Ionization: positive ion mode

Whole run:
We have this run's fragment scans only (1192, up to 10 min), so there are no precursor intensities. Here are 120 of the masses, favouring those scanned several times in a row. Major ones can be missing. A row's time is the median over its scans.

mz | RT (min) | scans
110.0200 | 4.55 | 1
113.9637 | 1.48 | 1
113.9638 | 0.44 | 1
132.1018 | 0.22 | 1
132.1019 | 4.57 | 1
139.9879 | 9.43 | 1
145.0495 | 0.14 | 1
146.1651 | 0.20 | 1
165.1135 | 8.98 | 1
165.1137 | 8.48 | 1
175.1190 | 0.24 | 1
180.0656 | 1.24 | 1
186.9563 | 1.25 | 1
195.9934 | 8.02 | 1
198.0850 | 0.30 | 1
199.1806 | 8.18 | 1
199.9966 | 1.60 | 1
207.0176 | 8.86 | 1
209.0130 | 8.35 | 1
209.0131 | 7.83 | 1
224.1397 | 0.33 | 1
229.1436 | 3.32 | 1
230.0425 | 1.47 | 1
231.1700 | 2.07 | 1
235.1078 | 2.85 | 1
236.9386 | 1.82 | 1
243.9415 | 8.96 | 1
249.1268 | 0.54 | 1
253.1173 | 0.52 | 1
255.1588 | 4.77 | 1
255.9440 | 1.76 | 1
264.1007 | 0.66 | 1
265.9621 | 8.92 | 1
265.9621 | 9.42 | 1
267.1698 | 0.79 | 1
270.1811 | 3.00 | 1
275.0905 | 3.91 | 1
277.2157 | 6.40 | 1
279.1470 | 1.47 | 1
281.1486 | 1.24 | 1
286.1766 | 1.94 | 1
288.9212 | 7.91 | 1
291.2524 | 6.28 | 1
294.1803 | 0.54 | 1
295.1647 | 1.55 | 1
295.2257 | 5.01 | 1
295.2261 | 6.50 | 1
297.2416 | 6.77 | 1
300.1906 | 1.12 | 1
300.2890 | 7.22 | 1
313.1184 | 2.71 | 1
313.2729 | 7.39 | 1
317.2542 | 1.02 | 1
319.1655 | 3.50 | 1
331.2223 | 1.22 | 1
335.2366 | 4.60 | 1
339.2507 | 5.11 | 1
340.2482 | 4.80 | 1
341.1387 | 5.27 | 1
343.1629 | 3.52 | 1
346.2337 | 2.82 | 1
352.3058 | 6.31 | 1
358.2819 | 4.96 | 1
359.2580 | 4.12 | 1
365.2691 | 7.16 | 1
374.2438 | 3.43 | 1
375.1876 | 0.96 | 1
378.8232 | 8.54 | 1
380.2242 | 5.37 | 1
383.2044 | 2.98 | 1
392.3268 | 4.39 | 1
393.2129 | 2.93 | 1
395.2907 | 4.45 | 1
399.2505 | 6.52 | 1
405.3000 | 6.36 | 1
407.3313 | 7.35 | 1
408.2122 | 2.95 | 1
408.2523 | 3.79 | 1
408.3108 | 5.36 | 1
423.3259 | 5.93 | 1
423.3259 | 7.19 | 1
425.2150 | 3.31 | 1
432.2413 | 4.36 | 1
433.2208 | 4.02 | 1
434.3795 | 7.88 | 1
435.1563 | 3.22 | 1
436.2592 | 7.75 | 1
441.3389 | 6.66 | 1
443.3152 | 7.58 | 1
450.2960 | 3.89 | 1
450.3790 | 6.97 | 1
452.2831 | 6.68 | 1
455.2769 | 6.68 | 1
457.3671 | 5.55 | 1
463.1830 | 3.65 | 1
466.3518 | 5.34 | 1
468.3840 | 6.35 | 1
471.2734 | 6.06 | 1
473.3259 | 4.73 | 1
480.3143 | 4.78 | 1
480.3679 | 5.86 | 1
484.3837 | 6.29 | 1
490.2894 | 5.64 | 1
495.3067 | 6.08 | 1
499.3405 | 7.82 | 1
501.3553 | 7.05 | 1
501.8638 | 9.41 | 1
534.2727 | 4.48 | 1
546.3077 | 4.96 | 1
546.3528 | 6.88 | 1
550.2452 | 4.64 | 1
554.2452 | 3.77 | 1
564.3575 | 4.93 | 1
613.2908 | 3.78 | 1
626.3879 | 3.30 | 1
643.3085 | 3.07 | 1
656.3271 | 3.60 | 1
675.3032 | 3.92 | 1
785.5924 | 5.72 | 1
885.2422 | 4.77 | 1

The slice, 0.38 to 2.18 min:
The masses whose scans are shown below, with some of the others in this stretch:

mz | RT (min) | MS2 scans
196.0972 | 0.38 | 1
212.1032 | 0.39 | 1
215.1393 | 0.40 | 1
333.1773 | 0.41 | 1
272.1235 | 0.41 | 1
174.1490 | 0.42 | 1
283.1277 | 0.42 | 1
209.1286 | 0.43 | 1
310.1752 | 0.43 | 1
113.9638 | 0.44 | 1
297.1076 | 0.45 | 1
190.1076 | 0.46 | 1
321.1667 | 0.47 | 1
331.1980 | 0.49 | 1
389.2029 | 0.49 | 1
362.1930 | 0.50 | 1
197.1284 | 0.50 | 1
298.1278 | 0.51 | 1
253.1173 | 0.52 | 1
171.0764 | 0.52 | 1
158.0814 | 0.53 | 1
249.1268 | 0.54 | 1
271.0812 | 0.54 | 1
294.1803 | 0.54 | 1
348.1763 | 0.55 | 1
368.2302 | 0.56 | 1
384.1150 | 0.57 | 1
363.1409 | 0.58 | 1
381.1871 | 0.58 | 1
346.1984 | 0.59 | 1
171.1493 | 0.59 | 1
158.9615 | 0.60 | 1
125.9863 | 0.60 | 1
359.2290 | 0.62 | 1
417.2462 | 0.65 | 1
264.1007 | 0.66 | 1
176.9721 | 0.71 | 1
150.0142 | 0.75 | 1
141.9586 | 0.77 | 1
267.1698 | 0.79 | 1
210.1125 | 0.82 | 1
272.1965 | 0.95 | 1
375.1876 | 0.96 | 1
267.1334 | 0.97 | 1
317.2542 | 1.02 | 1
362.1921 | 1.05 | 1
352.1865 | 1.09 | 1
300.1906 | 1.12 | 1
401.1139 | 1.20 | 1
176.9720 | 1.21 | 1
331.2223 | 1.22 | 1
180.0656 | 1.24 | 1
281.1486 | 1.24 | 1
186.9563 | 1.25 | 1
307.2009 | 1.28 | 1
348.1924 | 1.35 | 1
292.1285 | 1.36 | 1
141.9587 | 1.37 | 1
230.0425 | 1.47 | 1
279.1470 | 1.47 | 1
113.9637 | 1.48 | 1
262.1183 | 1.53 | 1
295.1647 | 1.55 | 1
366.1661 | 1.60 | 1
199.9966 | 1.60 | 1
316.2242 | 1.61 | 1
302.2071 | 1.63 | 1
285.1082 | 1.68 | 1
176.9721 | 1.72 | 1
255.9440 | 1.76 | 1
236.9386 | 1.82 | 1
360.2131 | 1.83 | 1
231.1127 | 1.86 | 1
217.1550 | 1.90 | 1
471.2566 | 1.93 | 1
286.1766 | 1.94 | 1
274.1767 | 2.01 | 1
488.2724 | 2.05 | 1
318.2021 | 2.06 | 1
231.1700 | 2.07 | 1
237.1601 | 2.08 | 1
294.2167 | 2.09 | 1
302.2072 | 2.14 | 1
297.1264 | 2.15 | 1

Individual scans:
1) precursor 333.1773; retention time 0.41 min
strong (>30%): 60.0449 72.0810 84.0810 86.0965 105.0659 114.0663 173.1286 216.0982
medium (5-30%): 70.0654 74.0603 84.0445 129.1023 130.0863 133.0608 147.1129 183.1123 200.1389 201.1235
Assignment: Ion C13H25N4O6+, likely [M+H]+ of C13H24N4O6; structure open. A better scan would help confirm this. (p = 0.81).
Fragment ions: 216.0982 C8H14N3O4+; 201.1235 C9H17N2O3+; 200.1389 C9H18N3O2+; 183.1123 C9H15N2O2+; 173.1286 C8H17N2O2+; 147.1129 C6H15N2O2+; 133.0608 C4H9N2O3+; 130.0863 C6H12NO2+; 129.1023 C6H13N2O+; 114.0663 C4H8N3O+; 105.0659 C3H9N2O2+; 86.0965 C5H12N+; 84.0810 C5H10N+; 84.0445 C4H6NO+; 74.0603 C3H8NO+; 72.0810 C4H10N+; 70.0654 C4H8N+; 60.0449 C2H6NO+

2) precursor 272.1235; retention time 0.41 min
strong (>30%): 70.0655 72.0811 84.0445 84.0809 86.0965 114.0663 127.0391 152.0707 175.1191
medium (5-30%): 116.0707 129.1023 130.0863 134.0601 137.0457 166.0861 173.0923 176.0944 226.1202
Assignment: Best ion formula, uncertain: C11H18N3O5+. (p = 0.65).
Fragment ions: 176.0944 C10H12N2O+•; 173.0923 C7H13N2O3+ (loss of C4H5NO2); 166.0861 C9H12NO2+; 152.0707 C8H10NO2+; 134.0601 C8H8NO+; 130.0863 C6H12NO2+; 129.1023 C6H13N2O+; 127.0391 C6H7O3+; 114.0663 C4H8N3O+; 86.0965 C5H12N+; 84.0809 C5H10N+; 84.0445 C4H6NO+; 72.0811 C4H10N+; 70.0655 C4H8N+

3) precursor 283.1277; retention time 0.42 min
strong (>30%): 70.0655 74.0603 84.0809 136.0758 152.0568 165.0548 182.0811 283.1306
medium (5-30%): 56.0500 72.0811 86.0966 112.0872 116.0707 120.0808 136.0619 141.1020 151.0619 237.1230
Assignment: Precursor loses CH2O2 to 237.1230. Small ions: 136.0758 C8H10NO+, 136.0619 C5H6N5+, 120.0808 C8H10N+, 116.0707 C5H10NO2+, 86.0966 C5H12N+, 84.0809 C5H10N+, 74.0603 C3H8NO+, 72.0811 C4H10N+, 70.0655 C4H8N+, 56.0500 C3H6N+. No formula scored well. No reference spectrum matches.

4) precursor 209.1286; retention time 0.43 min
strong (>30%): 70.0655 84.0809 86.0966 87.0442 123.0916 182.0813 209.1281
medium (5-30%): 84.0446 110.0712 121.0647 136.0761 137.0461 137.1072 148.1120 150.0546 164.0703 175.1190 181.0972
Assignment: Best ion formula, uncertain: C11H17N2O2+. (p = 0.59).
Fragment ions: 209.1281 C11H17N2O2+ precursor; 181.0972 C9H13N2O2+ (loss of C2H4); 164.0703 C9H10NO2+ (loss of C2H7N); 150.0546 C8H8NO2+ (loss of C3H9N); 148.1120 C10H14N+ (loss of CH3NO2); 137.1072 C8H13N2+ (loss of C3H4O2); 136.0761 C8H10NO+ (loss of C3H7NO); 123.0916 C7H11N2+ (loss of C4H6O2); 121.0647 C8H9O+ (loss of C3H8N2O); 87.0442 C4H7O2+; 86.0966 C5H12N+; 84.0809 C5H10N+; 84.0446 C4H6NO+; 70.0655 C4H8N+

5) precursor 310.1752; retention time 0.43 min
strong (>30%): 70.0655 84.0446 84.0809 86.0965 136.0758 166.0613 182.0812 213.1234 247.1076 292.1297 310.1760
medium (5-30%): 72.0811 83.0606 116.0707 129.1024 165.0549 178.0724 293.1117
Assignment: [M+H]+ of C15H23N3O4; a weak lead is Pro-Pro-Pro, O=C(O)C1CCCN1C(=O)C1CCCN1C(=O)C1CCCN1 or something close to it. (p = 0.69).
Fragment ions: 310.1760 C15H24N3O4+ precursor; 247.1076 C13H15N2O3+; 213.1234 C10H17N2O3+ (loss of C5H7NO); 182.0812 C9H12NO3+; 166.0613 C7H8N3O2+; 165.0549 C9H9O3+; 136.0758 C8H10NO+; 129.1024 C6H13N2O+; 116.0707 C5H10NO2+; 86.0965 C5H12N+; 84.0809 C5H10N+; 84.0446 C4H6NO+; 83.0606 C4H7N2+; 72.0811 C4H10N+; 70.0655 C4H8N+

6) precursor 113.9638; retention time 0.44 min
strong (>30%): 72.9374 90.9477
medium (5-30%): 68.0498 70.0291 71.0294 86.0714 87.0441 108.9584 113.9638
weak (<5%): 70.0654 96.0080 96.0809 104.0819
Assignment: Reads as iron adduct ion (FeC2H4NO+). (p = 0.97)

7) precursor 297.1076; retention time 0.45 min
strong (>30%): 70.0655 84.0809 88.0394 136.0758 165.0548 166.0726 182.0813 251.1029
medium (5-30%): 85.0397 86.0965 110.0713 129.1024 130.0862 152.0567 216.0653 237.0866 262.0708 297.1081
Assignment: Likely Aspartyltyrosine, NC(CC(=O)O)C(=O)NC(Cc1ccc(O)cc1)C(=O)O or a close isomer (C13H16N2O6, [M+H]+). (p = 0.77). Likely class: Carboxylic acids and derivatives.
Fragment ions: 297.1081 C13H17N2O6+ precursor; 262.0708 C13H12NO5+ (loss of H2O + NH3); 251.1029 C12H15N2O4+ (loss of CH2O2); 237.0866 C11H13N2O4+ (loss of C2H4O2); 216.0653 C12H10NO3+; 182.0813 C9H12NO3+; 165.0548 C9H9O3+; 136.0758 C8H10NO+; 130.0862 C6H12NO2+; 129.1024 C6H13N2O+; 88.0394 C3H6NO2+; 86.0965 C5H12N+; 85.0397 C3H5N2O+; 84.0809 C5H10N+; 70.0655 C4H8N+

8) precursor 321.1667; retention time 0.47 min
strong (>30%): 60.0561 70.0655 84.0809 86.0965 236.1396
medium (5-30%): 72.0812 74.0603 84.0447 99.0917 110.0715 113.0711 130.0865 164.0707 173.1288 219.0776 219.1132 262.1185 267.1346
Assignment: Precursor loses 3 H2O to 267.1346. Small ions: 173.1288 C8H17N2O2+, 130.0865 C6H12NO2+, 113.0711 C5H9N2O+, 99.0917 C5H11N2+, 86.0965 C5H12N+, 84.0809 C5H10N+, 84.0447 C4H6NO+, 74.0603 C3H8NO+, 72.0812 C4H10N+, 70.0655 C4H8N+. Ranked ion formulas (unconfirmed): C14H21N6O3+, score 0.29. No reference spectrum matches.

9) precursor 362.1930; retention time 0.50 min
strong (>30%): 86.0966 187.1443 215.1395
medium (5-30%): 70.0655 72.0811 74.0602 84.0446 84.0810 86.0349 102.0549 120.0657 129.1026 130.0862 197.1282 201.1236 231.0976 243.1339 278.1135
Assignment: Ion C15H28N3O7+, likely [M+H]+ of C15H27N3O7; structure open. (p = 0.98). Likely class: Polypeptides.
Fragment ions: 278.1135 C13H16N3O4+; 243.1339 C11H19N2O4+; 231.0976 C9H15N2O5+; 215.1395 C10H19N2O3+; 201.1236 C9H17N2O3+; 197.1282 C10H17N2O2+; 187.1443 C9H19N2O2+; 130.0862 C6H12NO2+; 129.1026 C6H13N2O+; 120.0657 C4H10NO3+; 102.0549 C4H8NO2+; 86.0966 C5H12N+; 84.0810 C5H10N+; 84.0446 C4H6NO+; 74.0602 C3H8NO+; 72.0811 C4H10N+; 70.0655 C4H8N+
Candidates for C15H27N3O7 [M+H]+, with the chance of each: Leu-Glu-Thr, CC(C)CC(N)C(=O)NC(CCC(=O)O)C(=O)NC(C(=O)O)C(C)O: 9%; Ile-Glu-Thr, CCC(C)C(N)C(=O)NC(CCC(=O)O)C(=O)NC(C(=O)O)C(C)O: 5%; Leu-Thr-Glu, CC(C)CC(N)C(=O)NC(C(=O)NC(CCC(=O)O)C(=O)O)C(C)O: 4%; other: 82%

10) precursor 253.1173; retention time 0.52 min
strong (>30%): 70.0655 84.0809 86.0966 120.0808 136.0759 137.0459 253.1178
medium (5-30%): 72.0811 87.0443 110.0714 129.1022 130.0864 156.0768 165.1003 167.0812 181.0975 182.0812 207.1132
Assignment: Best ion formula, uncertain: C12H17N2O4+. (p = 0.78).
Fragment ions: 253.1178 C12H17N2O4+ precursor; 207.1132 C11H15N2O2+ (loss of CH2O2); 182.0812 C9H12NO3+ (loss of C3H5NO); 181.0975 C9H13N2O2+ (loss of C3H4O2); 167.0812 C8H11N2O2+ (loss of C4H6O2); 136.0759 C8H10NO+; 130.0864 C6H12NO2+; 129.1022 C6H13N2O+; 120.0808 C8H10N+; 87.0443 C4H7O2+; 86.0966 C5H12N+; 84.0809 C5H10N+; 72.0811 C4H10N+; 70.0655 C4H8N+

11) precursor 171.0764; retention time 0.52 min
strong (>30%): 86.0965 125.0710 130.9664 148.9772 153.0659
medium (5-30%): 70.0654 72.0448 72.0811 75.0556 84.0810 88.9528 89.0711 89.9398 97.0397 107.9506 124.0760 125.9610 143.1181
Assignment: Ion C7H11N2O3+, likely [M+H]+ of C7H10N2O3; structure open.

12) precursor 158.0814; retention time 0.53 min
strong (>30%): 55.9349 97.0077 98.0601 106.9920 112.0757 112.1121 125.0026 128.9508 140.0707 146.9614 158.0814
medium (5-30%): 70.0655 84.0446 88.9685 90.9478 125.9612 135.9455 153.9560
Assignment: [M+H]+ of C7H11NO3, probably N-acetylproline, CC(=O)N1CCCC1C(=O)O. Some main peaks are unassigned, so the spectrum may be mixed.

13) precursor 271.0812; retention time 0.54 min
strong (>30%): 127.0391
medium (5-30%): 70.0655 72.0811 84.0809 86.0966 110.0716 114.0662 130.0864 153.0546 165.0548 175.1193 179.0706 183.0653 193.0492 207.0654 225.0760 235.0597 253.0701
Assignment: Precursor loses H2O to 253.0701, 2 H2O to 235.0597, CH2O2 to 225.0760, CH2O2 + H2O to 207.0654. Small ions: 127.0391 C6H7O3+, 114.0662 C4H8N3O+, 84.0809 C5H10N+, 70.0655 C4H8N+. No formula scored well. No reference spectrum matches.

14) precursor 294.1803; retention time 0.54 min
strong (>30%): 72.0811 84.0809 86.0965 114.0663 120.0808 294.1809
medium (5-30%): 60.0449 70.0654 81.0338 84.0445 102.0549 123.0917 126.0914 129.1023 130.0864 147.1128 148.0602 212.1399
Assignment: Ion C15H24N3O3+, likely [M+H]+ of C15H23N3O3; structure open. (p = 0.73).
Fragment ions: 294.1809 C15H24N3O3+ precursor; 212.1399 C10H18N3O2+ (loss of C5H6O); 147.1128 C6H15N2O2+; 130.0864 C6H12NO2+; 129.1023 C6H13N2O+; 126.0914 C7H12NO+; 123.0917 C7H11N2+; 120.0808 C8H10N+; 114.0663 C4H8N3O+; 102.0549 C4H8NO2+; 86.0965 C5H12N+; 84.0809 C5H10N+; 84.0445 C4H6NO+; 81.0338 C5H5O+; 72.0811 C4H10N+; 70.0654 C4H8N+; 60.0449 C2H6NO+
Candidates for C15H23N3O3 [M+H]+, with the chance of each: phenylalanyllysine, NCCCCC(NC(=O)C(N)Cc1ccccc1)C(=O)O: 14%; Lysylphenylalanine, NCCCCC(N)C(=O)NC(Cc1ccccc1)C(=O)O: 4%; other: 82%

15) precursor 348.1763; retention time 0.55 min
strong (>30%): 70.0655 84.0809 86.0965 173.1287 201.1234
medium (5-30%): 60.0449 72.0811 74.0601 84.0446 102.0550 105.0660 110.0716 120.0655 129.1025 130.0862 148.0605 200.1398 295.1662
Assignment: [M+H]+ of C14H25N3O7; a weak lead is Ser-Leu-Glu, CC(C)CC(NC(=O)C(N)CO)C(=O)NC(CCC(=O)O)C(=O)O or something close to it. (p = 0.52).
Fragment ions: 201.1234 C9H17N2O3+; 200.1398 C9H18N3O2+; 173.1287 C8H17N2O2+; 148.0605 C5H10NO4+; 130.0862 C6H12NO2+; 129.1025 C6H13N2O+; 120.0655 C4H10NO3+; 110.0716 C5H8N3+; 105.0660 C3H9N2O2+; 102.0550 C4H8NO2+; 86.0965 C5H12N+; 84.0809 C5H10N+; 84.0446 C4H6NO+; 74.0601 C3H8NO+; 72.0811 C4H10N+; 70.0655 C4H8N+; 60.0449 C2H6NO+

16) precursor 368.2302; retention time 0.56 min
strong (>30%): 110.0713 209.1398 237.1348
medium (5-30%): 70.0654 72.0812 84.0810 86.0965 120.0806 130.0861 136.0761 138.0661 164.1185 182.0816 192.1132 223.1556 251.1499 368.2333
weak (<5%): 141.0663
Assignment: Ion C17H30N5O4+, likely [M+H]+ of C17H29N5O4; structure open. (p = 1.00).
Fragment ions: 368.2333 C17H30N5O4+ precursor; 251.1499 C12H19N4O2+; 237.1348 C11H17N4O2+; 223.1556 C11H19N4O+; 209.1398 C10H17N4O+; 192.1132 C10H14N3O+; 182.0816 C9H12NO3+; 164.1185 C9H14N3+; 141.0663 C6H9N2O2+; 138.0661 C6H8N3O+; 136.0761 C8H10NO+; 130.0861 C6H12NO2+; 120.0806 C8H10N+; 110.0713 C5H8N3+; 86.0965 C5H12N+; 84.0810 C5H10N+; 72.0812 C4H10N+; 70.0654 C4H8N+
Candidates for C17H29N5O4 [M+H]+, with the chance of each: CCC(C)C(NC(=O)C(NC(=O)C(N)Cc1cnc[nH]1)C(C)C)C(=O)O: 17%; CC(C)CC(NC(=O)C(NC(=O)C(N)Cc1cnc[nH]1)C(C)C)C(=O)O: 6%; other: 77%

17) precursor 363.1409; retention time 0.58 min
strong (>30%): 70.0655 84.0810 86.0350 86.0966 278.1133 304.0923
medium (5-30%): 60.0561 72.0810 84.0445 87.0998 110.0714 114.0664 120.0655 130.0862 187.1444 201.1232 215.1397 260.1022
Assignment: Small ions: 120.0655 C4H10NO3+, 110.0714 C5H8N3+, 86.0966 C5H12N+, 84.0810 C5H10N+, 84.0445 C4H6NO+, 72.0810 C4H10N+, 70.0655 C4H8N+. Ranked ion formulas (unconfirmed): C15H19N6O5+, score 0.26. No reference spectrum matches.

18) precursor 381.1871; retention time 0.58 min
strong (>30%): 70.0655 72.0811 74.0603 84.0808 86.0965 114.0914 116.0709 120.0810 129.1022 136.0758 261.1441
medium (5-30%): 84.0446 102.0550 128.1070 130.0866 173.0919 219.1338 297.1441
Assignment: Ion C15H29N2O9+, likely [M+H]+ of C15H28N2O9; structure open. A better scan would help confirm this. (p = 0.88).
Fragment ions: 297.1441 C14H21N2O5+; 261.1441 C11H21N2O5+; 219.1338 C9H19N2O4+; 173.0919 C7H13N2O3+; 136.0758 C8H10NO+; 130.0866 C6H12NO2+; 129.1022 C6H13N2O+; 128.1070 C7H14NO+; 120.0810 C8H10N+; 116.0709 C5H10NO2+; 114.0914 C6H12NO+; 102.0550 C4H8NO2+; 86.0965 C5H12N+; 84.0808 C5H10N+; 84.0446 C4H6NO+; 74.0603 C3H8NO+; 72.0811 C4H10N+; 70.0655 C4H8N+

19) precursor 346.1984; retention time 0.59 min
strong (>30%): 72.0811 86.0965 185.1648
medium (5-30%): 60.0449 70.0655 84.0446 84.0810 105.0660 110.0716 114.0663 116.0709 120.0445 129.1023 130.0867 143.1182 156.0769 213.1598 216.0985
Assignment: Ion C15H28N3O6+, likely [M+H]+ of C15H27N3O6; structure open. (p = 0.98).
Fragment ions: 216.0985 C8H14N3O4+; 213.1598 C11H21N2O2+; 185.1648 C10H21N2O+; 156.0769 C6H10N3O2+; 143.1182 C7H15N2O+; 130.0867 C6H12NO2+; 129.1023 C6H13N2O+; 120.0445 C7H6NO+; 116.0709 C5H10NO2+; 114.0663 C4H8N3O+; 110.0716 C5H8N3+; 105.0660 C3H9N2O2+; 86.0965 C5H12N+; 84.0810 C5H10N+; 84.0446 C4H6NO+; 72.0811 C4H10N+; 70.0655 C4H8N+; 60.0449 C2H6NO+
Candidates for C15H27N3O6 [M+H]+, with the chance of each: Val-Leu-Asp, CC(C)CC(NC(=O)C(N)C(C)C)C(=O)NC(CC(=O)O)C(=O)O: 11%; Val-Ile-Asp, CCC(C)C(NC(=O)C(N)C(C)C)C(=O)NC(CC(=O)O)C(=O)O: 5%; Leu-Val-Asp, CC(C)CC(N)C(=O)NC(C(=O)NC(CC(=O)O)C(=O)O)C(C)C: 3%; other: 81%

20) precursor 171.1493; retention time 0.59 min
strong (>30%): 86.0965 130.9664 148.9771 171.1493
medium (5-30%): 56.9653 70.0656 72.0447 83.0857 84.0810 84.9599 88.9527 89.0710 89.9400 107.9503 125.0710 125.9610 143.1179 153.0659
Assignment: Best ion formula, uncertain: C9H19N2O+. A better scan would help confirm this. Some main peaks are unassigned, so the spectrum may be mixed.

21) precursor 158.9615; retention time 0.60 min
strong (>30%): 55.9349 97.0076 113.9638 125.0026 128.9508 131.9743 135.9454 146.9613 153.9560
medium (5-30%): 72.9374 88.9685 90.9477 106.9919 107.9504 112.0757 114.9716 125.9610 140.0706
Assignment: Reads as salt cluster ion. (p = 0.80)

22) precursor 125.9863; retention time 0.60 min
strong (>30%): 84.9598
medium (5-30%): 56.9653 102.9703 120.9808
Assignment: Reads as calcium adduct ion (CaC3H4NO2+). (p = 0.65)

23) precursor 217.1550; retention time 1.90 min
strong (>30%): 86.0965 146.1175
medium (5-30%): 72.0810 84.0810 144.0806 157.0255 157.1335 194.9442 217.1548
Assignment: Ion C10H21N2O3+, likely [M+H]+ of C10H20N2O3; structure open. (p = 0.97).
Fragment ions: 217.1548 C10H21N2O3+ precursor; 157.1335 C8H17N2O+ (loss of C2H4O2); 146.1175 C7H16NO2+ (loss of C3H5NO); 86.0965 C5H12N+; 84.0810 C5H10N+; 72.0810 C4H10N+

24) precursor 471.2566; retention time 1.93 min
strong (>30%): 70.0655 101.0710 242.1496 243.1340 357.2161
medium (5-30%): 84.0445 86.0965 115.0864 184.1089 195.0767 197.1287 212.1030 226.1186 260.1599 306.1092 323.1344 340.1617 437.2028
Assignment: Ion C20H35N6O7+, likely [M+H]+ of C20H34N6O7; structure open. (p = 0.99).
Fragment ions: 340.1617 C14H22N5O5+; 323.1344 C14H19N4O5+; 306.1092 C16H18O6+•; 260.1599 C11H22N3O4+; 243.1340 C11H19N2O4+; 242.1496 C11H20N3O3+; 226.1186 C10H16N3O3+; 212.1030 C9H14N3O3+; 197.1287 C10H17N2O2+; 195.0767 C9H11N2O3+; 184.1089 C8H14N3O2+; 115.0864 C5H11N2O+; 101.0710 C4H9N2O+; 86.0965 C5H12N+; 84.0445 C4H6NO+; 70.0655 C4H8N+
Candidates for C20H34N6O7 [M+H]+, with the chance of each: CC(C)CC(NC(=O)C(CCC(N)=O)NC(=O)C1CCCN1C(=O)C(N)CC(N)=O)C(=O)O (in silico): 9%; CCC(C)C(NC(=O)C(CCC(N)=O)NC(=O)C1CCCN1C(=O)C(N)CC(N)=O)C(=O)O (in silico): 4%; other: 87%

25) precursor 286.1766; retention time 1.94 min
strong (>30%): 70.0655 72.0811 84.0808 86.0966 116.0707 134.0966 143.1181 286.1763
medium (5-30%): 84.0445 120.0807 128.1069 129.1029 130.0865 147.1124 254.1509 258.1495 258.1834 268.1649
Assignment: Ion C13H24N3O4+, likely [M+H]+ of C13H23N3O4; structure open. (p = 0.97). Likely class: Carboxylic acids and derivatives.
Fragment ions: 286.1763 C13H24N3O4+ precursor; 268.1649 C13H22N3O3+ (loss of H2O); 254.1509 C12H20N3O3+ (loss of CH4O); 147.1124 C6H15N2O2+; 143.1181 C7H15N2O+; 134.0966 C9H12N+; 130.0865 C6H12NO2+; 129.1029 C6H13N2O+; 128.1069 C7H14NO+; 120.0807 C8H10N+; 116.0707 C5H10NO2+; 86.0966 C5H12N+; 84.0808 C5H10N+; 84.0445 C4H6NO+; 72.0811 C4H10N+; 70.0655 C4H8N+
Candidates for C13H23N3O4 [M+H]+, with the chance of each: Gly-Ile-Pro, CCC(C)C(NC(=O)CN)C(=O)N1CCCC1C(=O)O: 33%; CC(C)CC(N)C(=O)NCC(=O)N1CCCC1C(=O)O: 4%; Gly-Leu-Pro, CC(C)CC(NC(=O)CN)C(=O)N1CCCC1C(=O)O: 4%; other: 59%

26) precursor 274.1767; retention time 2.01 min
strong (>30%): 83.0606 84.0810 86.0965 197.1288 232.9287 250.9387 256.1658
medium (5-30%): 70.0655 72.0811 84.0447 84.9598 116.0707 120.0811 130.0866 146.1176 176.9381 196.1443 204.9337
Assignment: Ion C12H24N3O4+, likely [M+H]+ of C12H23N3O4; structure open. (p = 0.91). Likely class: Carboxylic acids and derivatives.
Fragment ions: 256.1658 C12H22N3O3+ (loss of H2O); 197.1288 C10H17N2O2+ (loss of C2H7NO2); 196.1443 C10H18N3O+ (loss of C2H6O3); 146.1176 C7H16NO2+; 130.0866 C6H12NO2+; 120.0811 C8H10N+; 116.0707 C5H10NO2+; 86.0965 C5H12N+; 84.0810 C5H10N+; 84.0447 C4H6NO+; 83.0606 C4H7N2+; 72.0811 C4H10N+; 70.0655 C4H8N+

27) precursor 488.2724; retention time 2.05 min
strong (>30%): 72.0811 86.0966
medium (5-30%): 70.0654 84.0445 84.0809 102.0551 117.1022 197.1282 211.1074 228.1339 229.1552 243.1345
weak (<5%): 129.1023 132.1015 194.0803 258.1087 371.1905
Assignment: Ion C21H38N5O8+, likely [M+H]+ of C21H37N5O8; structure open. (p = 0.92).
Fragment ions: 258.1087 C10H16N3O5+; 243.1345 C11H19N2O4+; 229.1552 C11H21N2O3+; 228.1339 C10H18N3O3+; 211.1074 C10H15N2O3+; 197.1282 C10H17N2O2+; 132.1015 C6H14NO2+; 129.1023 C6H13N2O+; 117.1022 C5H13N2O+; 102.0551 C4H8NO2+; 86.0966 C5H12N+; 84.0809 C5H10N+; 84.0445 C4H6NO+; 72.0811 C4H10N+; 70.0654 C4H8N+
Candidates for C21H37N5O8 [M+H]+, with the chance of each: CC(C)CC(NC(=O)C(CCC(=O)O)NC(=O)C(CCC(N)=O)NC(=O)C(N)C(C)C)C(=O)O (in silico): 9%; CCC(C)C(NC(=O)C(CCC(=O)O)NC(=O)C(CCC(N)=O)NC(=O)C(N)C(C)C)C(=O)O (in silico): 4%; other: 87%

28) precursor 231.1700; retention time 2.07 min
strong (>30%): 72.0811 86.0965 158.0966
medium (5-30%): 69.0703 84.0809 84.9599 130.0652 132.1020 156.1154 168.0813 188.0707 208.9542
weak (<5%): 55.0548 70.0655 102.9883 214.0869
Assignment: Ion C11H23N2O3+, likely [M+H]+ of C11H22N2O3; structure open. (p = 0.96).
Fragment ions: 132.1020 C6H14NO2+ (loss of C5H9NO); 86.0965 C5H12N+; 84.0809 C5H10N+; 72.0811 C4H10N+; 70.0655 C4H8N+; 69.0703 C5H9+; 55.0548 C4H7+
Candidates for C11H22N2O3 [M+H]+, with the chance of each: Valylleucine, CC(C)CC(NC(=O)C(N)C(C)C)C(=O)O: 18%; ValylIsoleucine, CCC(C)C(NC(=O)C(N)C(C)C)C(=O)O: 6%; other: 76%

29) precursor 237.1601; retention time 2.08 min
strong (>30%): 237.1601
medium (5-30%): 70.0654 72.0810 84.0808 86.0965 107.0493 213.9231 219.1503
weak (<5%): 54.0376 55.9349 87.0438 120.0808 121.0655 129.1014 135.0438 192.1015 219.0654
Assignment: Ion C13H21N2O2+, likely [M+H]+ of C13H20N2O2; structure open. (p = 0.85).
Fragment ions: 237.1601 C13H21N2O2+ precursor; 219.1503 C13H19N2O+ (loss of H2O); 192.1015 C11H14NO2+ (loss of C2H7N); 135.0438 C8H7O2+; 129.1014 C6H13N2O+; 121.0655 C8H9O+; 120.0808 C8H10N+; 107.0493 C7H7O+; 87.0438 C4H7O2+; 86.0965 C5H12N+; 84.0808 C5H10N+; 72.0810 C4H10N+; 70.0654 C4H8N+
Candidates for C13H20N2O2 [M+H]+, with the chance of each: NCCCCCNC(=O)C(O)c1ccccc1 (in silico): 17%; other: 83%

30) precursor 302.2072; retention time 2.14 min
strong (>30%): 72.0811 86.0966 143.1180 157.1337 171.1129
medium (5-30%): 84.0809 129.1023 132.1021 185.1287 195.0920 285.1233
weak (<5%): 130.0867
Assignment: Ion C14H28N3O4+, likely [M+H]+ of C14H27N3O4; structure open. (p = 0.98).
Fragment ions: 185.1287 C9H17N2O2+; 171.1129 C8H15N2O2+; 157.1337 C8H17N2O+; 143.1180 C7H15N2O+; 132.1021 C6H14NO2+; 130.0867 C6H12NO2+; 129.1023 C6H13N2O+; 86.0966 C5H12N+; 84.0809 C5H10N+; 72.0811 C4H10N+
Candidates for C14H27N3O4 [M+H]+, with the chance of each: Ala-Val-Ile, CCC(C)C(NC(=O)C(NC(=O)C(C)N)C(C)C)C(=O)O: 18%; Ala-Val-Leu, CC(C)CC(NC(=O)C(NC(=O)C(C)N)C(C)C)C(=O)O: 12%; other: 70%

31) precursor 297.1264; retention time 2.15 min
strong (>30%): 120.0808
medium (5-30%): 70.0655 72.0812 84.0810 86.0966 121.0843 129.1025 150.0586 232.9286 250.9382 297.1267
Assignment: Formula C14H20N2O3S, ion [M+H]+. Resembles H-Phe-Met-OH (CSCCC(NC(=O)C(N)Cc1ccccc1)C(=O)O) but not peak for peak; possibly an isomer.
Fragment ions: 297.1267 C14H21N2O3S+ precursor; 150.0586 C5H12NO2S+; 120.0808 C8H10N+; 86.0966 C5H12N+; 84.0810 C5H10N+; 72.0812 C4H10N+; 70.0655 C4H8N+

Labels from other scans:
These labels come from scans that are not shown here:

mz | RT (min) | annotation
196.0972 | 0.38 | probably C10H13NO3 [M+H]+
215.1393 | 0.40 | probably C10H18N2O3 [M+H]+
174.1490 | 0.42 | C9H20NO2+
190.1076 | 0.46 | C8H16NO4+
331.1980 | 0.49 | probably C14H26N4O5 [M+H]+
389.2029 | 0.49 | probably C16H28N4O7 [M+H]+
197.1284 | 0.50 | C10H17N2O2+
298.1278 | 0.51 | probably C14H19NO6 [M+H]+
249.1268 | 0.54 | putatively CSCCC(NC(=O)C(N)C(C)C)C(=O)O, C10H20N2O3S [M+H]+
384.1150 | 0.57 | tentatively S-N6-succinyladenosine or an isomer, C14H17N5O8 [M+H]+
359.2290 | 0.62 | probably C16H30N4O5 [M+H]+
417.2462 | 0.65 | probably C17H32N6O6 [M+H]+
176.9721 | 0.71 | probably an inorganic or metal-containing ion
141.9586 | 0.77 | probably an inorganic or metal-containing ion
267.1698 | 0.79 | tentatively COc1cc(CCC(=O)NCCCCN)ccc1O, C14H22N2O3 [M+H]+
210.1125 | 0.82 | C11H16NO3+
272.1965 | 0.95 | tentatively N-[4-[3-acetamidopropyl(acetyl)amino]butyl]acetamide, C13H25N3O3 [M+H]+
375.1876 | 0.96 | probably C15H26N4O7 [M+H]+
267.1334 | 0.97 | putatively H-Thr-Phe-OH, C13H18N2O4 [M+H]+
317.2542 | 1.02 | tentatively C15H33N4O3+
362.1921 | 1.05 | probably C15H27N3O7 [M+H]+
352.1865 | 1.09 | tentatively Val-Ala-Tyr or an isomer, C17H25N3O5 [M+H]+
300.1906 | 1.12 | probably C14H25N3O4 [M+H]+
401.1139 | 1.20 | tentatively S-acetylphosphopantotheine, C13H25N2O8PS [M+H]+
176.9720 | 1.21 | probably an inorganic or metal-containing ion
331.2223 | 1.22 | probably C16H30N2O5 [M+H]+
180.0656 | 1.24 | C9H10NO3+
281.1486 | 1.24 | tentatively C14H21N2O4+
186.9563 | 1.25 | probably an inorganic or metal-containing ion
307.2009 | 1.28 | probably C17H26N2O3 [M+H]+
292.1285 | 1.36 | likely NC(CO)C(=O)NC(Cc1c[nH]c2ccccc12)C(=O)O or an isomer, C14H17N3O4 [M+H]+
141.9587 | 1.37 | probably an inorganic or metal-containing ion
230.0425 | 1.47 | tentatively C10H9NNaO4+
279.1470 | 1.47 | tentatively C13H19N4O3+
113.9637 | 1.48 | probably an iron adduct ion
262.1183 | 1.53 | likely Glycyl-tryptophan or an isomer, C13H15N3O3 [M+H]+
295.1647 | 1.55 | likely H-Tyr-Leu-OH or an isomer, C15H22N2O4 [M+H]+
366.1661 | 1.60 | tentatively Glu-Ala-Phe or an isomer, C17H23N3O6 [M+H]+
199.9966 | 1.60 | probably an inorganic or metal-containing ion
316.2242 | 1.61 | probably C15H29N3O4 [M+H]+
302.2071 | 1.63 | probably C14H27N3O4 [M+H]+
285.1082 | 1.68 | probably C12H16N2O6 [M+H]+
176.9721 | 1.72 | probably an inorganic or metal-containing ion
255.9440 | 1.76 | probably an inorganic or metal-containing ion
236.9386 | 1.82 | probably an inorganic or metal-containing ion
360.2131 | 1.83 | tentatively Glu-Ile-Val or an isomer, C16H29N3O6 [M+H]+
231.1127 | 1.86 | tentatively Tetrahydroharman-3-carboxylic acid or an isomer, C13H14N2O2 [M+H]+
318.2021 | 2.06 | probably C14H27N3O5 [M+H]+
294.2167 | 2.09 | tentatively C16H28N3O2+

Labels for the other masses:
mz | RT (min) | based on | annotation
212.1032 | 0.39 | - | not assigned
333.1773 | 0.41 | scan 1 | probably C13H24N4O6 [M+H]+
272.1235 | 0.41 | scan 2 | tentatively C11H18N3O5+
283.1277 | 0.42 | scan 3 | not assigned
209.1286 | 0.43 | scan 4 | tentatively C11H17N2O2+
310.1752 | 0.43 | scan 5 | tentatively Pro-Pro-Pro or an isomer, C15H23N3O4 [M+H]+
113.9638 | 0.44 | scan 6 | probably an iron adduct ion
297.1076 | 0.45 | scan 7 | likely Aspartyltyrosine or an isomer, C13H16N2O6 [M+H]+
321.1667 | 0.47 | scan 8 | not assigned
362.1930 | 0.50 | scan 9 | probably C15H27N3O7 [M+H]+
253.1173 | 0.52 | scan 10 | tentatively C12H17N2O4+
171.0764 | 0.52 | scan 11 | probably C7H10N2O3 [M+H]+
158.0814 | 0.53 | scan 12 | likely N-acetylproline, C7H11NO3 [M+H]+ (the spectrum may be mixed)
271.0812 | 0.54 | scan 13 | not assigned
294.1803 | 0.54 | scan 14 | probably C15H23N3O3 [M+H]+
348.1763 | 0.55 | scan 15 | tentatively Ser-Leu-Glu or an isomer, C14H25N3O7 [M+H]+
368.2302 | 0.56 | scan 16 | probably C17H29N5O4 [M+H]+
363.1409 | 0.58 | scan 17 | not assigned
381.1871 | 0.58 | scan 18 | probably C15H28N2O9 [M+H]+
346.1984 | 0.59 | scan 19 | probably C15H27N3O6 [M+H]+
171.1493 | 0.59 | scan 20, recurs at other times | tentatively C9H19N2O+ (the spectrum may be mixed) (perhaps background, or a peak's tail)
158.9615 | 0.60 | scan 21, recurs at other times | probably a salt cluster ion (perhaps background, or a peak's tail)
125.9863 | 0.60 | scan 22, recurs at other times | probably a calcium adduct ion (perhaps background, or a peak's tail)
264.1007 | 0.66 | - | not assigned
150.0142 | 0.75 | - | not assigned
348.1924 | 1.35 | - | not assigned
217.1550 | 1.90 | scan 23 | probably C10H20N2O3 [M+H]+
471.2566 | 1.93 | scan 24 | probably C20H34N6O7 [M+H]+
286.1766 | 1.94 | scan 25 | probably C13H23N3O4 [M+H]+
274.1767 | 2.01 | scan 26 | probably C12H23N3O4 [M+H]+
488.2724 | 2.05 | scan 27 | probably C21H37N5O8 [M+H]+
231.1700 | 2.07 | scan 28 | probably C11H22N2O3 [M+H]+
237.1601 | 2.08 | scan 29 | probably C13H20N2O2 [M+H]+
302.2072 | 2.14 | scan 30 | probably C14H27N3O4 [M+H]+
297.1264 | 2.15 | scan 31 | tentatively H-Phe-Met-OH or an isomer, C14H20N2O3S [M+H]+